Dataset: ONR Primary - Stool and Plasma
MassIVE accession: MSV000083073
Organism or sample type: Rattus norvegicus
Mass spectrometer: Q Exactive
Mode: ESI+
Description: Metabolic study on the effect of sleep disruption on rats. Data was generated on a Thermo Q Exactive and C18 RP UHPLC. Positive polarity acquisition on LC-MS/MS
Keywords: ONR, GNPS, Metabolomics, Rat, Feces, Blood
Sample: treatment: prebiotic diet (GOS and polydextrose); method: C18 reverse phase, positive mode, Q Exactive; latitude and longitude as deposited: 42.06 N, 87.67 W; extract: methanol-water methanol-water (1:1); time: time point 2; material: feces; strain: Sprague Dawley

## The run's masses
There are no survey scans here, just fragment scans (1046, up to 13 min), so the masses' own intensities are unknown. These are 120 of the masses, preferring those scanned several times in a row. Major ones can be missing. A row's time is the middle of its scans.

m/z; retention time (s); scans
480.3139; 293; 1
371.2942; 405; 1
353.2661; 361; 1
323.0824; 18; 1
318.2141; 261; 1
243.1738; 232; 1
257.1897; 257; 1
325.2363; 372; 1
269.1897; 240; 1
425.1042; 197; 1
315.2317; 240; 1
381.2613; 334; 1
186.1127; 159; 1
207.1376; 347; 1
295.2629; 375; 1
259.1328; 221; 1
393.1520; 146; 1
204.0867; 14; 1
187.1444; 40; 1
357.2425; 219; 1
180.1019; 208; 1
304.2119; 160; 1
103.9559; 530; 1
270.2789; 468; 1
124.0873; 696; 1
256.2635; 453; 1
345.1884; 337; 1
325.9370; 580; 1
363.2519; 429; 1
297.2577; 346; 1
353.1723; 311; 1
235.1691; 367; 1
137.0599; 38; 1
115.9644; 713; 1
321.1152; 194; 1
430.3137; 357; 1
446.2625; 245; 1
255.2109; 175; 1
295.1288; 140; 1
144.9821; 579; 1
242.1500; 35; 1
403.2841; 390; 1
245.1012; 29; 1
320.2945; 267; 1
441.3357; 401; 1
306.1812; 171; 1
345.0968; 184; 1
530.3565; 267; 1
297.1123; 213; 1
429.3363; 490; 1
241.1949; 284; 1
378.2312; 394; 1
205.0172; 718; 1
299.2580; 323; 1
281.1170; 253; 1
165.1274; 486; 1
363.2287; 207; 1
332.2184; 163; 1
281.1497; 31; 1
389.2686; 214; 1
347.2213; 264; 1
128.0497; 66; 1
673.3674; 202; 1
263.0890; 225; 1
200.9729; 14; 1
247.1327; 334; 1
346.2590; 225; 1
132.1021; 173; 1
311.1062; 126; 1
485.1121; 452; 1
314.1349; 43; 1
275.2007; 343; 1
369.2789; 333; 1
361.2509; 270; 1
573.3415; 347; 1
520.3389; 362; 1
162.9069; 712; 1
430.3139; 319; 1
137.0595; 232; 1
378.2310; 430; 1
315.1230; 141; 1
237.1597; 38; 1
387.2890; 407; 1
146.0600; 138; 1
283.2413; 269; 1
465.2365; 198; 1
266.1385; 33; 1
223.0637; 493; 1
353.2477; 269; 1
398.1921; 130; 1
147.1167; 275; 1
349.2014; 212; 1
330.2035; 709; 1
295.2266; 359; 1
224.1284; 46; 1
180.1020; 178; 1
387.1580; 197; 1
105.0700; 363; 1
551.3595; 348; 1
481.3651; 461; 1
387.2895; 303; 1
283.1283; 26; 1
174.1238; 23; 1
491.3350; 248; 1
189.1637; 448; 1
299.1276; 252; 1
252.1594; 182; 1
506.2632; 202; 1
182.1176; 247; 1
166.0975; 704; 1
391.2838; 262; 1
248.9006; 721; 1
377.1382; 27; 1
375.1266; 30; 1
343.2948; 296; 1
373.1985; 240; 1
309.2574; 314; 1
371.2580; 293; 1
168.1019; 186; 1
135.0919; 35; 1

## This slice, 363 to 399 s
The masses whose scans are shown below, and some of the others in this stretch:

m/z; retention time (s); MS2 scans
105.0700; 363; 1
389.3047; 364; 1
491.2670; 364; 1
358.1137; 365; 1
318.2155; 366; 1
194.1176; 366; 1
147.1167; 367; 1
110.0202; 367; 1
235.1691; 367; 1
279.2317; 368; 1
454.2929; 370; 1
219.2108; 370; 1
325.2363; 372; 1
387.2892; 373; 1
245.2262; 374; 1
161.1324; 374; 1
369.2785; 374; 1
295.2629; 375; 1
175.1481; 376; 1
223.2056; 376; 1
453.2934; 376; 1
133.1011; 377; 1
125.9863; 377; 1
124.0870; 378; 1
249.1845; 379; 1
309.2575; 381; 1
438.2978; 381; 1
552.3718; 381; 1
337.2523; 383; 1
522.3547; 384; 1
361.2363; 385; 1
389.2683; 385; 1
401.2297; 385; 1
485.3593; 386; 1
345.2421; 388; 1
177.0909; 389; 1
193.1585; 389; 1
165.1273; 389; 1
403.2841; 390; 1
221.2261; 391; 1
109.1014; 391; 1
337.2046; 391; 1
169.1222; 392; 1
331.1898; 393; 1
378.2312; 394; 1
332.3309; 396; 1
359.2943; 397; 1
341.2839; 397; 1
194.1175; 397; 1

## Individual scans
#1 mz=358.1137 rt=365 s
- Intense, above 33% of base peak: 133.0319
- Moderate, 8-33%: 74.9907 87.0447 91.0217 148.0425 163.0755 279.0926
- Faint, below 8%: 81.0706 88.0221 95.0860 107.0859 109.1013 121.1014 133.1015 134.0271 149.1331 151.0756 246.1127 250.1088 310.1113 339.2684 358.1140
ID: Tentative composition C16H24NO4S2+. Confidence 0.54.
Peaks: 358.1140 C16H24NO4S2+ precursor; 310.1113 C15H20NO4S+; 279.0926 C14H17NO3S+•; 246.1127 C14H16NO3+; 163.0755 C10H11O2+; 151.0756 C9H11O2+; 149.1331 C11H17+; 148.0425 C5H10NO2S+; 134.0271 C4H8NO2S+; 133.1015 C10H13+; 133.0319 C5H9O2S+; 109.1013 C8H13+; 107.0859 C8H11+; 95.0860 C7H11+; 91.0217 C3H7OS+; 88.0221 C3H6NS+; 87.0447 C4H7O2+; 74.9907 C2H3OS+

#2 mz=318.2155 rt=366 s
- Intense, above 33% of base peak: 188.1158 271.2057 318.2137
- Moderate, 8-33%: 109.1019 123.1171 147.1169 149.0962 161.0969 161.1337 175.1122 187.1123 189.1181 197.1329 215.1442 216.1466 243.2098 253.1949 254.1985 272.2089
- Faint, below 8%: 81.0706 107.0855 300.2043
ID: Fragments with one fitting formula: 149.0962 C10H13O+, 147.1169 C11H15+, 123.1171 C9H15+, 109.1019 C8H13+, 107.0855 C8H11+, 81.0706 C6H9+.

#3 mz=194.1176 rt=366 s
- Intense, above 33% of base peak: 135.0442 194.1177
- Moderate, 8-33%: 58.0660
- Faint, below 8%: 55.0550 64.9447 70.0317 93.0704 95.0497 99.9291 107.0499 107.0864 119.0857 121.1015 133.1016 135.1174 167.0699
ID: Ion formula C11H16NO2+; adduct and structure open. Confidence 1.00.
Peaks: 194.1177 C11H16NO2+ precursor; 135.1174 C10H15+; 135.0442 C8H7O2+; 121.1015 C9H13+; 119.0857 C9H11+; 107.0499 C7H7O+; 95.0497 C6H7O+; 58.0660 C3H8N+

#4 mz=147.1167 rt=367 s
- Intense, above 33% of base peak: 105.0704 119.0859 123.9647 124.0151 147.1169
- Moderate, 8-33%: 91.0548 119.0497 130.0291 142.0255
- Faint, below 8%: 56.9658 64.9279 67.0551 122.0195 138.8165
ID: Tentative composition C11H15+.

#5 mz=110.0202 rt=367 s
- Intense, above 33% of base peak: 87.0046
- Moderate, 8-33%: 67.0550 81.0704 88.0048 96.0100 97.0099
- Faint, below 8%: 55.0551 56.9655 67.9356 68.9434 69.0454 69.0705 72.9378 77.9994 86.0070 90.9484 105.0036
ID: Unassigned.

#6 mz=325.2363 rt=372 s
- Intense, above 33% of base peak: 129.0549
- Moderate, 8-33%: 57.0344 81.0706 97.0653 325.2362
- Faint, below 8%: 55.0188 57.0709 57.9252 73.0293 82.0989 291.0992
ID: Fragments with one fitting formula: 129.0549 C6H9O3+, 97.0653 C6H9O+, 81.0706 C6H9+. Ranked ion formulas (unconfirmed): C19H33O4+ 0.34.

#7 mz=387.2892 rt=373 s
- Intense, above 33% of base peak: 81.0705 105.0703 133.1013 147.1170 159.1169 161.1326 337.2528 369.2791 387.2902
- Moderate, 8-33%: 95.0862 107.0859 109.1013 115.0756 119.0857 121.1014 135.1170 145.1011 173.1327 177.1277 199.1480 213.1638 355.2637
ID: [M+H-2H2O]+ of C25H42O5; probably COC(=O)CCC(C)C1CCC2C3C(O)C(O)C4CC(O)CCC4(C)C3CCC12C or a near isomer. Confidence 0.83. Likely class: Steroids and steroid derivatives.
Peaks: 387.2902 C25H39O3+ precursor; 369.2791 C25H37O2+; 355.2637 C24H35O2+; 337.2528 C24H33O+; 213.1638 C16H21+; 199.1480 C15H19+; 177.1277 C12H17O+; 173.1327 C13H17+; 161.1326 C12H17+; 159.1169 C12H15+; 147.1170 C11H15+; 145.1011 C11H13+; 135.1170 C10H15+; 133.1013 C10H13+; 121.1014 C9H13+; 119.0857 C9H11+; 115.0756 C6H11O2+; 109.1013 C8H13+; 107.0859 C8H11+; 105.0703 C8H9+; 95.0862 C7H11+; 81.0705 C6H9+
Chance of each structure: COC(=O)CCC(C)C1CCC2C3C(O)C(O)C4CC(O)CCC4(C)C3CCC12C as [M+H-2H2O]+: 0.11; COC(=O)CCC(C)C1CCC2C3C(O)CC4(O)CC(O)CCC4(C)C3CCC12C as [M+H-2H2O]+: 0.08; COC(=O)CCC(C)C1CCC2C3CC(=O)C4CC(O)CCC4(C)C3CCC12C as [M+H-H2O]+: 0.04; something else: 0.77

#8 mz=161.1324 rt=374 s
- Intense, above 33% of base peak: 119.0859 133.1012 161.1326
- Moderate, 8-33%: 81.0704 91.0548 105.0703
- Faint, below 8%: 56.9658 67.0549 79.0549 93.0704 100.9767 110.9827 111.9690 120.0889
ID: Ion formula C12H17+; adduct and structure open. Confidence 0.99.
Peaks: 161.1326 C12H17+ precursor; 133.1012 C10H13+; 119.0859 C9H11+; 105.0703 C8H9+; 93.0704 C7H9+; 91.0548 C7H7+; 81.0704 C6H9+; 79.0549 C6H7+; 67.0549 C5H7+

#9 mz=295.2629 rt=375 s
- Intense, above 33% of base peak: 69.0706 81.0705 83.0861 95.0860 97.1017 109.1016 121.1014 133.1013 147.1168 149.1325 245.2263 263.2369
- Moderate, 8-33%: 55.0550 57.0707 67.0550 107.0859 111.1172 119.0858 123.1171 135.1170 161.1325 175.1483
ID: A weak lead: FA 18:1;O methyl ester, C19H36O3, [M+H-H2O]+. Confidence 0.66.
Peaks: 263.2369 C18H31O+; 245.2263 C18H29+; 161.1325 C12H17+; 149.1325 C11H17+; 147.1168 C11H15+; 135.1170 C10H15+; 133.1013 C10H13+; 123.1171 C9H15+; 121.1014 C9H13+; 119.0858 C9H11+; 111.1172 C8H15+; 109.1016 C8H13+; 107.0859 C8H11+; 97.1017 C7H13+; 95.0860 C7H11+; 83.0861 C6H11+; 81.0705 C6H9+; 69.0706 C5H9+; 67.0550 C5H7+; 57.0707 C4H9+; 55.0550 C4H7+

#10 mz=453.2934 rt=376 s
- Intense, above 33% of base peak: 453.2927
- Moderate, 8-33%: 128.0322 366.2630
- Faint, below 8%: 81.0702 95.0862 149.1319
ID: Ion C22H42N2NaO6+, likely [M+Na]+ of C22H42N2O6; structure open. Confidence 0.90.
Peaks: 453.2927 C22H42N2NaO6+ precursor; 366.2630 C19H37NNaO4+; 128.0322 C3H7NNaO3+; 95.0862 C7H11+; 81.0702 C6H9+
Chance of each structure for C22H42N2O6 [M+Na]+: N-3-hydroxy-13-methyl-hexadecanoyl glycyl-serine, CC(C)CCCCCCCCCCCC(O)CC(=O)NCC(=O)NC(CO)C(=O)O: 0.12; CCCCCCCCCCCCCCCC(=O)NC(CO)C(=O)NC(CO)C(=O)O (in silico): 0.05; CCCC(C)CCCCCCCCCC(O)CC(=O)NCC(=O)NC(CO)C(=O)O: 0.03; something else: 0.80

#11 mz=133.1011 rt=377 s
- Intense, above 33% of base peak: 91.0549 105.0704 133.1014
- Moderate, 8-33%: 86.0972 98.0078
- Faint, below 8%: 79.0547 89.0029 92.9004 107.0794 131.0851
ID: Precursor loses C2H4 to 105.0704, C3H6 to 91.0549. Fragments with one fitting formula: 105.0704 C8H9+, 91.0549 C7H7+, 79.0547 C6H7+.

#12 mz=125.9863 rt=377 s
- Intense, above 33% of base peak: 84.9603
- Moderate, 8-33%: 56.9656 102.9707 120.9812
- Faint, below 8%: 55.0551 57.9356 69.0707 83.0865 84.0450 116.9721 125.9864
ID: Reads as calcium adduct ion (CaC3H4NO2+). Confidence 0.65.

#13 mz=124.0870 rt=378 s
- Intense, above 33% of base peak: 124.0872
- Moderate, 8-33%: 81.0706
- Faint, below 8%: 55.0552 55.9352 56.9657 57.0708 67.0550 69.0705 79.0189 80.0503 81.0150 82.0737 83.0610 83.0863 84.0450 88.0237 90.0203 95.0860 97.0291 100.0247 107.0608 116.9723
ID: Ion formula C6H10N3+; adduct and structure open. May be an in-source fragment.

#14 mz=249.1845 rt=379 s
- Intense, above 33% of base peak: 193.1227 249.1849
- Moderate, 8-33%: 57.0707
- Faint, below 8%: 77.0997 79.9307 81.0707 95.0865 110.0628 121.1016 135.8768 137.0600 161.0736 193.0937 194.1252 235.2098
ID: [M+H]+ of C16H24O2, probably 3',5'-Bis(tert-butyl)-4'-hydroxyacetophenone, CC(=O)c1cc(C(C)(C)C)c(O)c(C(C)(C)C)c1. Confidence 0.72.
Peaks: 249.1849 C16H25O2+ precursor; 193.1227 C12H17O2+ (piece *c1cc(C(C)=O)cc(C(C)(C)C)c1O); 137.0600 C8H9O2+; 121.1016 C9H13+; 95.0865 C7H11+; 81.0707 C6H9+; 57.0707 C4H9+ (piece *C(C)(C)C)
Chance of each structure for C16H24O2 [M+H]+: 3',5'-Bis(tert-butyl)-4'-hydroxyacetophenone, CC(=O)c1cc(C(C)(C)C)c(O)c(C(C)(C)C)c1: 0.72; 1-(3,5-ditert-butyl-2-hydroxyphenyl)ethanone, CC(=O)c1cc(C(C)(C)C)cc(C(C)(C)C)c1O: 0.03; 7-tert-butyl-2,2,8-trimethyl-3,4-dihydrochromen-6-ol, Cc1c2c(cc(O)c1C(C)(C)C)CCC(C)(C)O2: 0.03; something else: 0.22

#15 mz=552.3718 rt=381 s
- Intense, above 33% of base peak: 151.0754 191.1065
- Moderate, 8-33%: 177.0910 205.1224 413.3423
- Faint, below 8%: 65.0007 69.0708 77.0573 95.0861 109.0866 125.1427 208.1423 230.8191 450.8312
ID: Tentative composition C25H55NNaO10+. Another ion of the same compound would help confirm this. Confidence 0.74.
Peaks: 205.1224 C13H17O2+; 191.1065 C12H15O2+; 177.0910 C11H13O2+; 151.0754 C9H11O2+; 95.0861 C7H11+; 69.0708 C5H9+

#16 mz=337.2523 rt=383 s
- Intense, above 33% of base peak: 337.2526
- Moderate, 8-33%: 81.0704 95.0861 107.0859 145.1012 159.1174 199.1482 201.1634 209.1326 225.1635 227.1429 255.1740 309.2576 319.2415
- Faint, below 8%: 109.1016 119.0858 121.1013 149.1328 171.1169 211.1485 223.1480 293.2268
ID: Ion formula C24H33O+; adduct and structure open. Confidence 0.90.
Peaks: 337.2526 C24H33O+ precursor; 309.2576 C23H33+; 293.2268 C22H29+; 227.1429 C16H19O+; 225.1635 C17H21+; 223.1480 C17H19+; 211.1485 C16H19+; 209.1326 C16H17+; 201.1634 C15H21+; 199.1482 C15H19+; 171.1169 C13H15+; 159.1174 C12H15+; 149.1328 C11H17+; 145.1012 C11H13+; 121.1013 C9H13+; 119.0858 C9H11+; 109.1016 C8H13+; 107.0859 C8H11+; 95.0861 C7H11+; 81.0704 C6H9+

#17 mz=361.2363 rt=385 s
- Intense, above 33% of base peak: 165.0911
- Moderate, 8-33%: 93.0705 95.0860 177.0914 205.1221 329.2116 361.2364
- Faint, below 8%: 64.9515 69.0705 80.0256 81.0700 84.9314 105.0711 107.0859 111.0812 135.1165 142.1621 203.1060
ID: Ion C22H33O4+, likely [M+H]+ of C22H32O4; structure open. Confidence 0.89. Likely class: Benzopyrans.
Peaks: 361.2364 C22H33O4+ precursor; 329.2116 C21H29O3+; 205.1221 C13H17O2+; 177.0914 C11H13O2+; 165.0911 C10H13O2+; 135.1165 C10H15+; 111.0812 C7H11O+; 107.0859 C8H11+; 105.0711 C8H9+; 95.0860 C7H11+; 93.0705 C7H9+; 81.0700 C6H9+; 69.0705 C5H9+
Chance of each structure for C22H32O4 [M+H]+: COC(=O)CCC(C)=CCCC1(C)CCc2c(C)c(O)c(C)c(C)c2O1 (in silico): 0.19; something else: 0.81

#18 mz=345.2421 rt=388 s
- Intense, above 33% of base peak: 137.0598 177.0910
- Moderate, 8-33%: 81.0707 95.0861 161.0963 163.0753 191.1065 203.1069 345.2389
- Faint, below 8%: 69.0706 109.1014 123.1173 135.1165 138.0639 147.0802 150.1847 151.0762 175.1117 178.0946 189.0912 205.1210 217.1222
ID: Ion formula C22H33O3+; adduct and structure open. Confidence 1.00.
Peaks: 217.1222 C14H17O2+; 203.1069 C13H15O2+; 191.1065 C12H15O2+; 189.0912 C12H13O2+; 177.0910 C11H13O2+; 175.1117 C12H15O+; 163.0753 C10H11O2+; 161.0963 C11H13O+; 151.0762 C9H11O2+; 147.0802 C10H11O+; 137.0598 C8H9O2+; 123.1173 C9H15+; 109.1014 C8H13+; 95.0861 C7H11+; 81.0707 C6H9+

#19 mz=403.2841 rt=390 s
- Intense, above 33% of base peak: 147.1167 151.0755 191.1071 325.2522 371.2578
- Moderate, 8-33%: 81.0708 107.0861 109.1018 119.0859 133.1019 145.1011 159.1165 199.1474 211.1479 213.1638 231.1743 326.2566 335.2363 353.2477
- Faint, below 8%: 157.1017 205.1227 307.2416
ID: Ion C25H39O4+, likely [M+H]+ of C25H38O4; structure open. Confidence 0.96. Likely class: Steroids and steroid derivatives.
Peaks: 371.2578 C24H35O3+; 353.2477 C24H33O2+; 231.1743 C16H23O+; 213.1638 C16H21+; 211.1479 C16H19+; 205.1227 C13H17O2+; 191.1071 C12H15O2+; 159.1165 C12H15+; 157.1017 C12H13+; 151.0755 C9H11O2+; 147.1167 C11H15+; 145.1011 C11H13+; 133.1019 C10H13+; 119.0859 C9H11+; 109.1018 C8H13+; 107.0861 C8H11+; 81.0708 C6H9+
Chance of each structure for C25H38O4 [M+H]+: COC(=O)CCC(C)C1CCC2C3CCC4CC(=O)CCC4(C)C3CC(=O)C12C: 0.27; COC(=O)CCC(C)C1CCC2C3CCC4CC5CCC4(C)C3(O5)C(=O)CC12C: 0.05; COC(=O)CCC(C)C1CCC2C3C(=O)CC4CCCCC4(C)C3C(=O)CC12C: 0.03; something else: 0.65

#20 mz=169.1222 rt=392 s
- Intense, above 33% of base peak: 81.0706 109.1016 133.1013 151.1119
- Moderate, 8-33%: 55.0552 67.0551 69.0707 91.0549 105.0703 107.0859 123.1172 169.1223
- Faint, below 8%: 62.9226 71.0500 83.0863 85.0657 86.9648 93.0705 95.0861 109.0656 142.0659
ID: Ion C10H17O2+, likely [M+H]+ of C10H16O2; structure open. Confidence 0.92. Likely class: Lactones.
Peaks: 169.1223 C10H17O2+ precursor; 151.1119 C10H15O+; 133.1013 C10H13+; 123.1172 C9H15+; 109.1016 C8H13+; 109.0656 C7H9O+; 107.0859 C8H11+; 105.0703 C8H9+; 95.0861 C7H11+; 93.0705 C7H9+; 91.0549 C7H7+; 85.0657 C5H9O+; 83.0863 C6H11+; 81.0706 C6H9+; 71.0500 C4H7O+; 69.0707 C5H9+; 67.0551 C5H7+; 55.0552 C4H7+

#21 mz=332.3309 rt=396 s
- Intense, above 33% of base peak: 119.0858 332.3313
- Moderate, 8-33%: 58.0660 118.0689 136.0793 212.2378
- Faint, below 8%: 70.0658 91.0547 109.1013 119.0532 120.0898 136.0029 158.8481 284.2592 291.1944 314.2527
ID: Ion C23H42N+, likely [M]+ of C23H42N; structure open. Confidence 0.94. Likely class: Benzene and substituted derivatives.
Peaks: 332.3313 C23H42N+ precursor; 212.2378 C14H30N+; 119.0858 C9H11+; 91.0547 C7H7+; 70.0658 C4H8N+; 58.0660 C3H8N+
Chance of each structure for C23H42N [M]+: dodecyl-[(4-ethylphenyl)methyl]-dimethylazanium, CCCCCCCCCCCC[N+](C)(C)Cc1ccc(CC)cc1: 0.45; CCCCCCCCCCCC[N+](C)(C)Cc1cc(C)cc(C)c1 (in silico): 0.04; something else: 0.51

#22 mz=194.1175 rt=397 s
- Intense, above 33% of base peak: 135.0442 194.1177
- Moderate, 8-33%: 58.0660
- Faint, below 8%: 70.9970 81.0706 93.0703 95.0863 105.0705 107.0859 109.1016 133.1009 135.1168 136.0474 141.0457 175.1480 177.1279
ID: Ion formula C11H16NO2+; adduct and structure open. Confidence 1.00.
Peaks: 194.1177 C11H16NO2+ precursor; 135.1168 C10H15+; 135.0442 C8H7O2+; 133.1009 C10H13+; 95.0863 C7H11+; 81.0706 C6H9+; 58.0660 C3H8N+

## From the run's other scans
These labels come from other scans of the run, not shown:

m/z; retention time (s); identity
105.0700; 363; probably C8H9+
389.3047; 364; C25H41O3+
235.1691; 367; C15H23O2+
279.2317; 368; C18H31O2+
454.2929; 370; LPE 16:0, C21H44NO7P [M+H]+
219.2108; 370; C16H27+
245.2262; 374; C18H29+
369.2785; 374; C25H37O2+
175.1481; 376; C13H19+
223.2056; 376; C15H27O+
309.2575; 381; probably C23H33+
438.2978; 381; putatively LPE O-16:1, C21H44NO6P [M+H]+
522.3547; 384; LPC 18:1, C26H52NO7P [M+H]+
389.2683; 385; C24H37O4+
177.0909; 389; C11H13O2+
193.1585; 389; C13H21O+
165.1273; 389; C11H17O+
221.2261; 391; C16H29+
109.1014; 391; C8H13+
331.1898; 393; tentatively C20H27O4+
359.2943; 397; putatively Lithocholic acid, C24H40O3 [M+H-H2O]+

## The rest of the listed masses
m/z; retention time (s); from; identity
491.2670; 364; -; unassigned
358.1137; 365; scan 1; tentatively C16H24NO4S2+
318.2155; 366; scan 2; unassigned
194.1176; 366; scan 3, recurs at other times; C11H16NO2+ (perhaps background, or a peak's tail)
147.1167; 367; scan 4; tentatively C11H15+
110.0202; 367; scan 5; unassigned
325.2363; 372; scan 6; unassigned
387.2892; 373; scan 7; likely COC(=O)CCC(C)C1CCC2C3C(O)C(O)C4CC(O)CCC4(C)C3CCC12C or an isomer, C25H42O5 [M+H-2H2O]+
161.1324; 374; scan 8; C12H17+
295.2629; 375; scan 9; tentatively FA 18:1;O methyl ester, C19H36O3 [M+H-H2O]+
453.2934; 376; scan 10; probably C22H42N2O6 [M+Na]+
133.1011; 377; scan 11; unassigned
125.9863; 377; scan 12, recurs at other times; probably a calcium adduct ion (perhaps background, or a peak's tail)
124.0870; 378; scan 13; probably C6H10N3+
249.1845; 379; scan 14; likely 3',5'-Bis(tert-butyl)-4'-hydroxyacetophenone, C16H24O2 [M+H]+, usually a lab contaminant
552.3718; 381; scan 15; tentatively C25H55NNaO10+
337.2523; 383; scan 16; C24H33O+
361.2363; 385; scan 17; probably C22H32O4 [M+H]+
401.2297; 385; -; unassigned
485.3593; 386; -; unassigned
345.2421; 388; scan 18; C22H33O3+
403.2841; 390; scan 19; probably C25H38O4 [M+H]+
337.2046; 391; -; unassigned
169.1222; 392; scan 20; probably C10H16O2 [M+H]+
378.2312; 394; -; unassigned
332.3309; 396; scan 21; probably C23H42N [M]+
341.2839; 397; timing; probably [M+H-2H2O]+ of the molecule that gives 359.2943 (putatively Lithocholic acid)
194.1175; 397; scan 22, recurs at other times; C11H16NO2+ (perhaps background, or a peak's tail)

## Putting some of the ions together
- At 397 s, 2 masses probably come from one molecule, putatively Lithocholic acid (C24H40O3): 359.2943 [M+H-H2O]+ and 341.2839 [M+H-2H2O]+.